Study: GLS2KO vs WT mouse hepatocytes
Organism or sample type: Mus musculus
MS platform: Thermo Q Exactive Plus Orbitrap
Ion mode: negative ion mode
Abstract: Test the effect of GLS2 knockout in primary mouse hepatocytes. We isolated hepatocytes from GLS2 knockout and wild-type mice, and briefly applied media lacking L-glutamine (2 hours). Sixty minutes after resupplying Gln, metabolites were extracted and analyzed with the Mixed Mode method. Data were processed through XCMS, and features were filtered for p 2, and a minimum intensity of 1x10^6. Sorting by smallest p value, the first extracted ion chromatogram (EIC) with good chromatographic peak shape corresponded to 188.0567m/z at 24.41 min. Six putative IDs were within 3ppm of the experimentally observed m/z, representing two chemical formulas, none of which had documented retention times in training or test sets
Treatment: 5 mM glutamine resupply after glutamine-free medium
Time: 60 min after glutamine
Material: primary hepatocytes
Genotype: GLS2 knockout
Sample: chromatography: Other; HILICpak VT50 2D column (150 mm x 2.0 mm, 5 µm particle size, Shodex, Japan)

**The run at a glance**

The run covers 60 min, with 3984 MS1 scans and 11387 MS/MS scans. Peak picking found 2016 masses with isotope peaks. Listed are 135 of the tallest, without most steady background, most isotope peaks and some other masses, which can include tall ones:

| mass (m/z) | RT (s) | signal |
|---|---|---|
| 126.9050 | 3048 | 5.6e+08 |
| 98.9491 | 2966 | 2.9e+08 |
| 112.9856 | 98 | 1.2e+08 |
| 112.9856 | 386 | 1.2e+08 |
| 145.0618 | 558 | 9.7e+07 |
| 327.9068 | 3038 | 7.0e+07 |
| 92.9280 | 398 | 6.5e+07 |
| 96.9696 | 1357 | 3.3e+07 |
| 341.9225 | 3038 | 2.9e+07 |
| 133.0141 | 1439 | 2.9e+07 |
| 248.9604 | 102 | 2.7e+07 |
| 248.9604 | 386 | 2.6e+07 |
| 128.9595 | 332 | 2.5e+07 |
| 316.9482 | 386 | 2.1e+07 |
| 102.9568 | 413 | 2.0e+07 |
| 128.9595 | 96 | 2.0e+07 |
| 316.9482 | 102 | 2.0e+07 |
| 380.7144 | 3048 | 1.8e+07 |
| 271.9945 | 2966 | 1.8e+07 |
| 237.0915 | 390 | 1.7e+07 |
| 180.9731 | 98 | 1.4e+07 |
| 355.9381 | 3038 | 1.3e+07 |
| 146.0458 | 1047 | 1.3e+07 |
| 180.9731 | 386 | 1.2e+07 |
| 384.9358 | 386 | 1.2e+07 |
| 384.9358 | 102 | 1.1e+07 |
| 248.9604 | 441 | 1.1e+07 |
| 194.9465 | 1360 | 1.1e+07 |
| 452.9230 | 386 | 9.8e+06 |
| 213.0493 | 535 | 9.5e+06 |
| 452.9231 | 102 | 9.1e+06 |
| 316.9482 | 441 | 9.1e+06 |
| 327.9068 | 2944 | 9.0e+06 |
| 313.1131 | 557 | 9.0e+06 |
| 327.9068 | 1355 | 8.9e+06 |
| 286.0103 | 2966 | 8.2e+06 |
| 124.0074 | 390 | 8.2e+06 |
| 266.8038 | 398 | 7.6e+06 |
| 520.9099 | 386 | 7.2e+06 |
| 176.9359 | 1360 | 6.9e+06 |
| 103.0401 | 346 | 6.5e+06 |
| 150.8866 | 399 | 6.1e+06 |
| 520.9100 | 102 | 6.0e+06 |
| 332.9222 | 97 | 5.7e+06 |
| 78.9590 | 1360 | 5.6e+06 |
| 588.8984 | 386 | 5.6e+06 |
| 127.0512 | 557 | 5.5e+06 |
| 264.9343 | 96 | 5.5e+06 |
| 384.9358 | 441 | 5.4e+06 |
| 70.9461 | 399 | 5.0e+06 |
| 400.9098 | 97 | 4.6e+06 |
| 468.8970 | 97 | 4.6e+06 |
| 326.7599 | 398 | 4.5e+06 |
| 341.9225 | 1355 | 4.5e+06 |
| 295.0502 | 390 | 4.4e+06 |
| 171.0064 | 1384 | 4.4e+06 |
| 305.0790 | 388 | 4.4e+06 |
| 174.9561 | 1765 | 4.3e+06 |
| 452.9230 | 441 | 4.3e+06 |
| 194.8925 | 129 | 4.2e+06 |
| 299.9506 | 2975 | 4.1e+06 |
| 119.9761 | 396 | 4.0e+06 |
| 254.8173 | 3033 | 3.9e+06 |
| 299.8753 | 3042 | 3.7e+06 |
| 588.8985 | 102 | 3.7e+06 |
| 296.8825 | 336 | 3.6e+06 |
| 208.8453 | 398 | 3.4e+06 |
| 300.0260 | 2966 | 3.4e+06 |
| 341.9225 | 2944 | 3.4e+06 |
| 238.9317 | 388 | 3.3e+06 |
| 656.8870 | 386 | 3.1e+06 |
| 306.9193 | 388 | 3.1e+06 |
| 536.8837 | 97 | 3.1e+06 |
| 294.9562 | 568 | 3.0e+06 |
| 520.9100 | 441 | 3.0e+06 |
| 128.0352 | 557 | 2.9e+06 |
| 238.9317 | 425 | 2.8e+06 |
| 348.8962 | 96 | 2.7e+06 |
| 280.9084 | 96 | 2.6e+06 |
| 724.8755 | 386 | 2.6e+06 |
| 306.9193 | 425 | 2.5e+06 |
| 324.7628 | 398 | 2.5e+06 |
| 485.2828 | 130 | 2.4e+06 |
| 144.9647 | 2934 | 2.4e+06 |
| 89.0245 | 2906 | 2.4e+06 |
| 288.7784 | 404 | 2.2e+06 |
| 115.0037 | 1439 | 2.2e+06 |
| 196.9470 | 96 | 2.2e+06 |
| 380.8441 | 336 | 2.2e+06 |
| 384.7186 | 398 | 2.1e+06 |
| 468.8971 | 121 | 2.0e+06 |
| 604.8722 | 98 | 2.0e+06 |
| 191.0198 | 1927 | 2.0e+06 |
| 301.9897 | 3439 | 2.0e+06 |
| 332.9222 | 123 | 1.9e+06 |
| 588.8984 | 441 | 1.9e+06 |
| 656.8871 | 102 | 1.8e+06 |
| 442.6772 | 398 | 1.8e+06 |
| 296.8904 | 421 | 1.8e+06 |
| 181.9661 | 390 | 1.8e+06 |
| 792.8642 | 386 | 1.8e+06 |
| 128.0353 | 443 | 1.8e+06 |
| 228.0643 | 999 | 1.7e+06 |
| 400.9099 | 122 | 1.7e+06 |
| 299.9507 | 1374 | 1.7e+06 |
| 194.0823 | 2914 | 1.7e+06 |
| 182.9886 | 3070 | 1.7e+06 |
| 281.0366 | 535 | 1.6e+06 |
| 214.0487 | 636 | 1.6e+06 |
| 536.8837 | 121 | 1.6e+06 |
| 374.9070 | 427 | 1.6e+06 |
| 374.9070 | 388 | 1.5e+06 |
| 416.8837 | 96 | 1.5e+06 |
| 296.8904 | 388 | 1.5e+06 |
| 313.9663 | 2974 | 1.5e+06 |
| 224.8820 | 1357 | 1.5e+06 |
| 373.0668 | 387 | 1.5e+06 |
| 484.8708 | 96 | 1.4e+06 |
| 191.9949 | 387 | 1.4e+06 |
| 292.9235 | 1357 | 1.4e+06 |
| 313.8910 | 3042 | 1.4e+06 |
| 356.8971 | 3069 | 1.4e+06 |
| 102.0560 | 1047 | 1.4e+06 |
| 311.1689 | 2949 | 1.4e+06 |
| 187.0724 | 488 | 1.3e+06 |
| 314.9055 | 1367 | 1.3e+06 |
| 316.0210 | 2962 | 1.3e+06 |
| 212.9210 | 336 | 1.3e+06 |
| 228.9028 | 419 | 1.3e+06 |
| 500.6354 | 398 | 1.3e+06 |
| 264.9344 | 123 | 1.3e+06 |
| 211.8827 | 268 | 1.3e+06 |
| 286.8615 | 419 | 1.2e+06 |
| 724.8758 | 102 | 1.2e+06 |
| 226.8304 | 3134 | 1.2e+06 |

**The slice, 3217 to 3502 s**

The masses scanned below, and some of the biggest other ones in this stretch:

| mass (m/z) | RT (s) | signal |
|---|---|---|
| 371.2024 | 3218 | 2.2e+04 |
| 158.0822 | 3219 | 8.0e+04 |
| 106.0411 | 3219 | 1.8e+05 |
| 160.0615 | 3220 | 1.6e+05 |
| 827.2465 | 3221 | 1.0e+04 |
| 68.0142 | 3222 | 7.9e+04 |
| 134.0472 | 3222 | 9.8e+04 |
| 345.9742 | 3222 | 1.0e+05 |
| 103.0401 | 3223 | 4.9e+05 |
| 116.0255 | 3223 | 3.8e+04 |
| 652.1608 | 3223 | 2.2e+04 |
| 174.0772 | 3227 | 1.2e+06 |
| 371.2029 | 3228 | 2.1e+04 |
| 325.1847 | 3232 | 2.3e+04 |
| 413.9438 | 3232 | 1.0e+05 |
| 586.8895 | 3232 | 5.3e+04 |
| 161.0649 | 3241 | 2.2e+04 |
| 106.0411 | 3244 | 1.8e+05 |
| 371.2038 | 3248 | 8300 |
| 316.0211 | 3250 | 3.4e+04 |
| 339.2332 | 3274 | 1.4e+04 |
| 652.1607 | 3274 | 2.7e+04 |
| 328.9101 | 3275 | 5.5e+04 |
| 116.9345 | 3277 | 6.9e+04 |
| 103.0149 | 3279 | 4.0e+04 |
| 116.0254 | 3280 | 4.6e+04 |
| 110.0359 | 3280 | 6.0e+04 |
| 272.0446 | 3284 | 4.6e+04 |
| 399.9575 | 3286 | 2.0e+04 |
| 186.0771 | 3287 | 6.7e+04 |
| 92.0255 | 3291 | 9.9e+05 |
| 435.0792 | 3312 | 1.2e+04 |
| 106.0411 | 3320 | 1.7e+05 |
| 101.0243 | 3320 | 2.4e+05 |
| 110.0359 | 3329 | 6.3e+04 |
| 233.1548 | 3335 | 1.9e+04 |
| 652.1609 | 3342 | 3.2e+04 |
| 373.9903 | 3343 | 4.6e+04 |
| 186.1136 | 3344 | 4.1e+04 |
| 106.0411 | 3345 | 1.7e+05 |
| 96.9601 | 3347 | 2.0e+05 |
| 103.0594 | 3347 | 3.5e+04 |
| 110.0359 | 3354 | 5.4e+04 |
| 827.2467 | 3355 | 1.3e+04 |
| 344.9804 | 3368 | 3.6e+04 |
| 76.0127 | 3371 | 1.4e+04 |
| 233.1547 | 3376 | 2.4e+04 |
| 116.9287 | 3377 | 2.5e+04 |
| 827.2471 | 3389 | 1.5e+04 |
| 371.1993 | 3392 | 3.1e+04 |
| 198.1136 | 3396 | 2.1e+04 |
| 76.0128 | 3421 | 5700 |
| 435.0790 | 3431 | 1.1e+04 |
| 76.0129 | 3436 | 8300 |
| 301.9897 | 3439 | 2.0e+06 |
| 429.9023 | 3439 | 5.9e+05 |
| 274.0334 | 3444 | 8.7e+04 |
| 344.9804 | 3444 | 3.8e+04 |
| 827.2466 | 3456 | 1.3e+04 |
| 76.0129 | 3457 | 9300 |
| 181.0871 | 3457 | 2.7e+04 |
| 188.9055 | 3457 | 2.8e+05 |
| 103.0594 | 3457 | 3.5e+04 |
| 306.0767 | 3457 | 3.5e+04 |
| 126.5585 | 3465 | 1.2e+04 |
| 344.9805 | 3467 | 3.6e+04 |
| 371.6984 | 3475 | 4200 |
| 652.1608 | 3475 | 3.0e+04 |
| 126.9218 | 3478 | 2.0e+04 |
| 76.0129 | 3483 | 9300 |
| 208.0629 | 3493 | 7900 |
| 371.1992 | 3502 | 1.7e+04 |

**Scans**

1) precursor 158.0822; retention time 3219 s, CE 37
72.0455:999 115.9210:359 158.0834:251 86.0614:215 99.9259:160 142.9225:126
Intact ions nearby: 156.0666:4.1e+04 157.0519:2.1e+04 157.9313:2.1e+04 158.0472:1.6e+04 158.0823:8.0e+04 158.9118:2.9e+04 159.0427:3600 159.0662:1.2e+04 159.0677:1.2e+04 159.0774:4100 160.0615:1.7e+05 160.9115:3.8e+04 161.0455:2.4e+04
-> Ion C7H12NO3-, likely [M-H]- of C7H13NO3; structure open. Estimated probability 0.92.
Peaks: 158.0834 C7H12NO3- precursor; 86.0614 C4H8NO- (C3H4O2 lost); 72.0455 C3H6NO- (C4H6O2 lost)

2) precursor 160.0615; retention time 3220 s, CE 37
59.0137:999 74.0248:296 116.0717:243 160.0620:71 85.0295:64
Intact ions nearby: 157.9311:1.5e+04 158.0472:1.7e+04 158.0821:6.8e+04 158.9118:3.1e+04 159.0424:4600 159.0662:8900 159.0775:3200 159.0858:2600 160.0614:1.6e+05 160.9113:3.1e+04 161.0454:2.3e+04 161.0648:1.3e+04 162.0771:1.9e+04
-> Ion formula C6H10NO4-; adduct and structure open. Estimated probability 1.00.
Peaks: 160.0620 C6H10NO4- precursor; 116.0717 C5H10NO2- (CO2 lost); 85.0295 C4H5O2- (C2H5NO2 lost); 74.0248 C2H4NO2- (C4H6O2 lost); 59.0137 C2H3O2-

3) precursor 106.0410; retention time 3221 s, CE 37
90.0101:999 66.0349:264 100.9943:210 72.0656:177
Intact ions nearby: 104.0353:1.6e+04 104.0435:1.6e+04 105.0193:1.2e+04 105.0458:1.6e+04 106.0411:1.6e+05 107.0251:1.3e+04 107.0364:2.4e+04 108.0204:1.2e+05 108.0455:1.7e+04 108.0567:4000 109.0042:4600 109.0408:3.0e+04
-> Ion formula C5H4N3-; adduct and structure open. Estimated probability 0.98.
Peaks: 90.0101 C4N3- (CH4 lost); 66.0349 C4H4N- (CN2 lost)

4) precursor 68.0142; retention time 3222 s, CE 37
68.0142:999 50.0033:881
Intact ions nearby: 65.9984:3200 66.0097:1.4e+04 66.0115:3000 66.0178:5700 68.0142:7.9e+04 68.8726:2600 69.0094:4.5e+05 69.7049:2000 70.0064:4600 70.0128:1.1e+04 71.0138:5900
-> Ion formula C3H2NO-; adduct and structure open. This ion alone may not settle the call. Estimated probability 0.90.
Peaks: 68.0142 C3H2NO- precursor; 50.0033 C3N- (H2O lost)

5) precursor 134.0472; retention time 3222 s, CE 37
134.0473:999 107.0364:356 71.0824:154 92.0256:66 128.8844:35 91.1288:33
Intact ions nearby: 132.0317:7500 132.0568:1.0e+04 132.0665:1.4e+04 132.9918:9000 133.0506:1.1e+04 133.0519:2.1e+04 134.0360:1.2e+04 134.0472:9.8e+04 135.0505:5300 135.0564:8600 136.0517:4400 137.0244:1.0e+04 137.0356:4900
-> Ion formula C5H4N5-; adduct and structure open. Estimated probability 1.00.
Peaks: 134.0473 C5H4N5- precursor; 107.0364 C4H3N4- (HCN lost); 92.0256 C4H2N3- (CH2N2 lost)

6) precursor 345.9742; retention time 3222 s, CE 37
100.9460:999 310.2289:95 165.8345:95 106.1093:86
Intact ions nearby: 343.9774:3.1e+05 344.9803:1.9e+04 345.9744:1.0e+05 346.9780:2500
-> Reads as inorganic or metal-containing ion. Estimated probability 0.65.

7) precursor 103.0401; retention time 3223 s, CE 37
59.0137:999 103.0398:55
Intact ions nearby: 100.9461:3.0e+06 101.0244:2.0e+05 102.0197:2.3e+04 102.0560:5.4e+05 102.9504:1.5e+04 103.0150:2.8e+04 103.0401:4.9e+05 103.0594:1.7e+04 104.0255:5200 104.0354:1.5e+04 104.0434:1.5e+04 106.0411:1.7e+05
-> Ion formula C4H7O3-; adduct and structure open. Estimated probability 1.00.
Peaks: 103.0398 C4H7O3- precursor; 59.0137 C2H3O2- (C2H4O lost)

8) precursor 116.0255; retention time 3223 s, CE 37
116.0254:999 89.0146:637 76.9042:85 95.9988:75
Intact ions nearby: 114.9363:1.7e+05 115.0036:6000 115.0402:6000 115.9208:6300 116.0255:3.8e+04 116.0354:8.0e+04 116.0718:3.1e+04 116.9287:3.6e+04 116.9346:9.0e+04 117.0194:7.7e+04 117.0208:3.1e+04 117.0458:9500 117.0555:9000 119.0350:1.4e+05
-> Ion C6H2N3-, likely [M-H]- of C6H3N3; structure open. Estimated probability 0.88. The spectrum may be mixed.

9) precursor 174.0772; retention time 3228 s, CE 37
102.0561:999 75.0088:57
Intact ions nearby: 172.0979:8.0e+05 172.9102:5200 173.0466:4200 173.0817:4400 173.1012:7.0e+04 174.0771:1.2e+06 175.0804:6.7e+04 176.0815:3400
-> Ion C7H12NO4-, likely [M-H]- of C7H13NO4; structure open. Estimated probability 0.98.
Peaks: 102.0561 C4H8NO2- (C3H4O2 lost); 75.0088 C2H3O3- (C5H9NO lost)

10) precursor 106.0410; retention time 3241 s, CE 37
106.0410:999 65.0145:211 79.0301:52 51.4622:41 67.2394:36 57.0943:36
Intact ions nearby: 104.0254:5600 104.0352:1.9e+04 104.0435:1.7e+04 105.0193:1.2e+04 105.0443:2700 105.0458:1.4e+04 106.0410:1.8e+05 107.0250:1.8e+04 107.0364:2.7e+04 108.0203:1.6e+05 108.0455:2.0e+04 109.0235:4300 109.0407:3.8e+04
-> Ion formula C5H4N3-; adduct and structure open. Estimated probability 1.00.
Peaks: 106.0410 C5H4N3- precursor; 79.0301 C4H3N2- (HCN lost); 65.0145 C3HN2- (C2H3N lost)

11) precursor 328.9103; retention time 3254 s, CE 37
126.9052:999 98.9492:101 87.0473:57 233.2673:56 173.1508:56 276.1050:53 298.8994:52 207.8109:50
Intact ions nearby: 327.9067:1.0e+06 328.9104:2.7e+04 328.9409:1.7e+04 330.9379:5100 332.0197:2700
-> Reads as inorganic or metal-containing ion. Estimated probability 0.65.

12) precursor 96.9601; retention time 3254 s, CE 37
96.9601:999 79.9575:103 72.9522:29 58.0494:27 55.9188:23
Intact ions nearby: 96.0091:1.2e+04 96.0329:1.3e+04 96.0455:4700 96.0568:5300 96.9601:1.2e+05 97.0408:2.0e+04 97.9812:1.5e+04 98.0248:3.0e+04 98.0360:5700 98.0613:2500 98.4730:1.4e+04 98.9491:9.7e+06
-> Reads as inorganic or metal-containing ion. Estimated probability 0.65.

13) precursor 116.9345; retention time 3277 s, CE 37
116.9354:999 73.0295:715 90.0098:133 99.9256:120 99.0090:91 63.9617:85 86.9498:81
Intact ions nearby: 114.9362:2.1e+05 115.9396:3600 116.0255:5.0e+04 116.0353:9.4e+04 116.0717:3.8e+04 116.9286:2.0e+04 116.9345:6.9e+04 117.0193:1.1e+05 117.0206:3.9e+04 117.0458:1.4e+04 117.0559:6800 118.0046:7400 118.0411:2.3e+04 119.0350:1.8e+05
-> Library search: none. No confident formula. The spectrum may be mixed.

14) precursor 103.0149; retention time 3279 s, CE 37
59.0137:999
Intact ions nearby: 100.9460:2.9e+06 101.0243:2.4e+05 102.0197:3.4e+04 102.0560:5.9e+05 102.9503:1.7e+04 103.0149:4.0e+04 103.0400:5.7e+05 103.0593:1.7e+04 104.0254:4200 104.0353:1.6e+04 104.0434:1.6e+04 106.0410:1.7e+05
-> Ion C2H3N2O3-, likely [M-H]- of C2H4N2O3; structure open. The spectrum may be mixed.

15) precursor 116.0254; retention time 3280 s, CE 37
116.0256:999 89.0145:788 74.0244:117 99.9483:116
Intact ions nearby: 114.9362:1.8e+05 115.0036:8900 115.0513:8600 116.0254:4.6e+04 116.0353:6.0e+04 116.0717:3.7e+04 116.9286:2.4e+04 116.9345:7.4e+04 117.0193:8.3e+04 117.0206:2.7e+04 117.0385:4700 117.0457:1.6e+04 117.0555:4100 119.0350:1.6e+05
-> Ion C6H2N3-, likely [M-H]- of C6H3N3; structure open. Estimated probability 0.90. The spectrum may be mixed.

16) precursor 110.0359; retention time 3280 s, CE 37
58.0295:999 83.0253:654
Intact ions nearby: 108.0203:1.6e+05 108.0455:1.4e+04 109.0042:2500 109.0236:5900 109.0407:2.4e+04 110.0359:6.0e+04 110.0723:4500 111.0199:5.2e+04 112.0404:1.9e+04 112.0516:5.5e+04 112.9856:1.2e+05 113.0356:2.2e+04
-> Ion C4H4N3O-, likely [M-H]- of C4H5N3O; structure open.

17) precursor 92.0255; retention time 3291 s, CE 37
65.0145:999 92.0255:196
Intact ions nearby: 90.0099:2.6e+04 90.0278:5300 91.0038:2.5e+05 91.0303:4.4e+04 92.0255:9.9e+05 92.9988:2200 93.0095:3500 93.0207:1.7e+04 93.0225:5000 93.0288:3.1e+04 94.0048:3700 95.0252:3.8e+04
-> Ion C4H2N3-, likely [M-H]- of C4H3N3; structure open. Estimated probability 0.99.
Chance of each structure for C4H3N3 [M-H]-: 2-(aminomethylidene)propanedinitrile, N#CC(C#N)=CN, p=47%; 2-aminobut-2-enedinitrile, N#CC=C(N)C#N, p=5%; 1H-pyrazole-4-carbonitrile, N#Cc1cn[nH]c1, p=4%; something else, p=44%
Peaks: 92.0255 C4H2N3- precursor; 65.0145 C3HN2- (HCN lost)

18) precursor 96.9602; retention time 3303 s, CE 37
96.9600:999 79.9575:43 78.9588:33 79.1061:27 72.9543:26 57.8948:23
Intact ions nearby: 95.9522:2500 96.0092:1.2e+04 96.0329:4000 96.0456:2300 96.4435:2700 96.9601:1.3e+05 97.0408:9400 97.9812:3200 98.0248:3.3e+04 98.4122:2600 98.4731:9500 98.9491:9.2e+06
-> Reads as inorganic or metal-containing ion. Estimated probability 0.65.

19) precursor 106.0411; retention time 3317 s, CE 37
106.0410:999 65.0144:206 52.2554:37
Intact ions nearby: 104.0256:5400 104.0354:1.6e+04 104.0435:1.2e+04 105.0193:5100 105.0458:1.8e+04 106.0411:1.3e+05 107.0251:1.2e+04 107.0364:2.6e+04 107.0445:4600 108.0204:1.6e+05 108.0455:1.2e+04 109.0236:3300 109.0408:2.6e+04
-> Ion formula C5H4N3-; adduct and structure open. This scan alone may not settle the call. Estimated probability 0.97.
Peaks: 106.0410 C5H4N3- precursor; 65.0144 C3HN2- (C2H3N lost)

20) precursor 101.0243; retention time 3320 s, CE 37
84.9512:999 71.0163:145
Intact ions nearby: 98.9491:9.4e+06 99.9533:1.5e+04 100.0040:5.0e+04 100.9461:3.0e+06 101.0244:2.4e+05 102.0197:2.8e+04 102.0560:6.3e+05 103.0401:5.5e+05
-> Tentative composition C4H5O3-. This ion alone may not settle the call. The spectrum may be mixed.

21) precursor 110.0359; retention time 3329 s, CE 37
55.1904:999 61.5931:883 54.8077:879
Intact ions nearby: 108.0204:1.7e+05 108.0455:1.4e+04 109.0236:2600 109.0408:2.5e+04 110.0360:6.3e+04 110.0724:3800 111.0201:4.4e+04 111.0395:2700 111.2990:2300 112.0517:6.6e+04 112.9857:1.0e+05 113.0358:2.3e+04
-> Tentative composition C4H4N3O-. This ion alone may not settle the call. Much of the strong signal is not assigned to this ion.

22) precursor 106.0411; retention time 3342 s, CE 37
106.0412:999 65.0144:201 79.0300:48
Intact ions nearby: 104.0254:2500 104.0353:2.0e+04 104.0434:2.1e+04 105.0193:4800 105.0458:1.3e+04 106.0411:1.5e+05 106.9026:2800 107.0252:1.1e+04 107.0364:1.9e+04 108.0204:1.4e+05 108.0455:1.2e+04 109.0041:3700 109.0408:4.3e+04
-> Ion formula C5H4N3-; adduct and structure open. Estimated probability 1.00.
Peaks: 106.0412 C5H4N3- precursor; 79.0300 C4H3N2- (HCN lost); 65.0144 C3HN2- (C2H3N lost)

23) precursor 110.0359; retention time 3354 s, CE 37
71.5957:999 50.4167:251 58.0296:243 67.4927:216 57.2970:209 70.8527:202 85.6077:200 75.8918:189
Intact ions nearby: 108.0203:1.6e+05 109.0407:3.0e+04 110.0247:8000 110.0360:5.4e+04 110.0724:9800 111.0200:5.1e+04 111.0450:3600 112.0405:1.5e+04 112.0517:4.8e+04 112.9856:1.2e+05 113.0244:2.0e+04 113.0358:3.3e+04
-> Tentative composition C4H4N3O-. This ion alone may not settle the call. Much of the strong signal is not assigned to this ion.

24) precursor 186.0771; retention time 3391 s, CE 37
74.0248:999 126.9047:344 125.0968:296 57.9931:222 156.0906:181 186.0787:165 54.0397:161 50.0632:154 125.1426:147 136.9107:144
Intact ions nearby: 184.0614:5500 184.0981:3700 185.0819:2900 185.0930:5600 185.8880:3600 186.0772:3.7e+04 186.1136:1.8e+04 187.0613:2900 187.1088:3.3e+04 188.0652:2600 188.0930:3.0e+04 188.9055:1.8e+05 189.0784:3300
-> Tentative composition C8H12NO4-.

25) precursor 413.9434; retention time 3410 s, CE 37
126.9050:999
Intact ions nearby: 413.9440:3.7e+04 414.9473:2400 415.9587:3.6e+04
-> Reads as inorganic or metal-containing ion. Estimated probability 0.65.

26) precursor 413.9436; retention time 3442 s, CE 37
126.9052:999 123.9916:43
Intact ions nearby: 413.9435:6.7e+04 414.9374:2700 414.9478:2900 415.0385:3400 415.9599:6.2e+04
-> Reads as inorganic or metal-containing ion. Estimated probability 0.65.

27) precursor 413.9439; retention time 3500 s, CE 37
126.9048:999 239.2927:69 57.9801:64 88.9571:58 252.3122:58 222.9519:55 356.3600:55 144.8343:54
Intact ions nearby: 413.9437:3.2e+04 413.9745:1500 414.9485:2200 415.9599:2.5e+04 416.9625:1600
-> Reads as inorganic or metal-containing ion. Estimated probability 0.65.

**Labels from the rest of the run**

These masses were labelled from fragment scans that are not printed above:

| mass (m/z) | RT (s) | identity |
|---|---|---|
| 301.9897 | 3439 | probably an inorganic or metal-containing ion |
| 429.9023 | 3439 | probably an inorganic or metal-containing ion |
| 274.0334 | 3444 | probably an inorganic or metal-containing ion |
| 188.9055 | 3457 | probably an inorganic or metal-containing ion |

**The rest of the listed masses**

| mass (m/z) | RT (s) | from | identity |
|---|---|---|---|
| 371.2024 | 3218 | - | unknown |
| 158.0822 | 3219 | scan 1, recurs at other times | probably C7H13NO3 [M-H]- (perhaps background, or a peak's tail) |
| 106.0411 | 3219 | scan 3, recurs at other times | C5H4N3- (perhaps background, or a peak's tail) |
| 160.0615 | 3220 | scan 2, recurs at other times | C6H10NO4- (perhaps background, or a peak's tail) |
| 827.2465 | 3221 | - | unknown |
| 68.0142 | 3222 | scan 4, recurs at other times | probably C3H2NO- (perhaps background, or a peak's tail) |
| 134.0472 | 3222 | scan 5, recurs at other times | C5H4N5- (perhaps background, or a peak's tail) |
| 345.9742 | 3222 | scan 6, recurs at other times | probably an inorganic or metal-containing ion (perhaps background, or a peak's tail) |
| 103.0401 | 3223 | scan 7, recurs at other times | C4H7O3- (perhaps background, or a peak's tail) |
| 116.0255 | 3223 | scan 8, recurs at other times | probably C6H3N3 [M-H]- (the spectrum may be mixed) (perhaps background, or a peak's tail) |
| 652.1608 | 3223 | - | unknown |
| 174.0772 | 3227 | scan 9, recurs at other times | probably C7H13NO4 [M-H]- (perhaps background, or a peak's tail) |
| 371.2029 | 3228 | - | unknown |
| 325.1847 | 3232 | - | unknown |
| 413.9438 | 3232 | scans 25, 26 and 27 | probably an inorganic or metal-containing ion |
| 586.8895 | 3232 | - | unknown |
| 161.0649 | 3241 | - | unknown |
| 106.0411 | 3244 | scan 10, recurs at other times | C5H4N3- (perhaps background, or a peak's tail) |
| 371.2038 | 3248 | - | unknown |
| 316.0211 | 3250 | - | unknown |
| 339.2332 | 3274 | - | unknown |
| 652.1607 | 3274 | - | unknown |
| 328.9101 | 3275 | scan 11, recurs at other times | probably an inorganic or metal-containing ion (perhaps background, or a peak's tail) |
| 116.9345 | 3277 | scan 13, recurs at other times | unknown (perhaps background, or a peak's tail) |
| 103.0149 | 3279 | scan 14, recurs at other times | probably C2H4N2O3 [M-H]- (the spectrum may be mixed) (perhaps background, or a peak's tail) |
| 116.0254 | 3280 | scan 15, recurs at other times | probably C6H3N3 [M-H]- (the spectrum may be mixed) (perhaps background, or a peak's tail) |
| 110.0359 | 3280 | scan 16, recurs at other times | probably C4H5N3O [M-H]- (perhaps background, or a peak's tail) |
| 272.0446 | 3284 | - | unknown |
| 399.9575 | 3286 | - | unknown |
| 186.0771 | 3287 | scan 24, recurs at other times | tentatively C8H12NO4- (perhaps background, or a peak's tail) |
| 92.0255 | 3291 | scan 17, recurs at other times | probably C4H3N3 [M-H]- (perhaps background, or a peak's tail) |
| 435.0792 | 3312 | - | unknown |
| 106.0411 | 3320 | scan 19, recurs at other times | probably C5H4N3- (perhaps background, or a peak's tail) |
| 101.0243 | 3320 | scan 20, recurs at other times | tentatively C4H5O3- (the spectrum may be mixed) (perhaps background, or a peak's tail) |
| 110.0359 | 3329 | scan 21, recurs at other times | tentatively C4H4N3O- (the spectrum may be mixed) (perhaps background, or a peak's tail) |
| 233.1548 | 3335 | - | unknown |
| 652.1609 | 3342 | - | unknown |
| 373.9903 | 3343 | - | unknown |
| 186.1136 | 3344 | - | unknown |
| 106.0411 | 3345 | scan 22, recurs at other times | C5H4N3- (perhaps background, or a peak's tail) |
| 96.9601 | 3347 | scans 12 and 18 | probably an inorganic or metal-containing ion |
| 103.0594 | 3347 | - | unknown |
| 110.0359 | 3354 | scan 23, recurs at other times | tentatively C4H4N3O- (the spectrum may be mixed) (perhaps background, or a peak's tail) |
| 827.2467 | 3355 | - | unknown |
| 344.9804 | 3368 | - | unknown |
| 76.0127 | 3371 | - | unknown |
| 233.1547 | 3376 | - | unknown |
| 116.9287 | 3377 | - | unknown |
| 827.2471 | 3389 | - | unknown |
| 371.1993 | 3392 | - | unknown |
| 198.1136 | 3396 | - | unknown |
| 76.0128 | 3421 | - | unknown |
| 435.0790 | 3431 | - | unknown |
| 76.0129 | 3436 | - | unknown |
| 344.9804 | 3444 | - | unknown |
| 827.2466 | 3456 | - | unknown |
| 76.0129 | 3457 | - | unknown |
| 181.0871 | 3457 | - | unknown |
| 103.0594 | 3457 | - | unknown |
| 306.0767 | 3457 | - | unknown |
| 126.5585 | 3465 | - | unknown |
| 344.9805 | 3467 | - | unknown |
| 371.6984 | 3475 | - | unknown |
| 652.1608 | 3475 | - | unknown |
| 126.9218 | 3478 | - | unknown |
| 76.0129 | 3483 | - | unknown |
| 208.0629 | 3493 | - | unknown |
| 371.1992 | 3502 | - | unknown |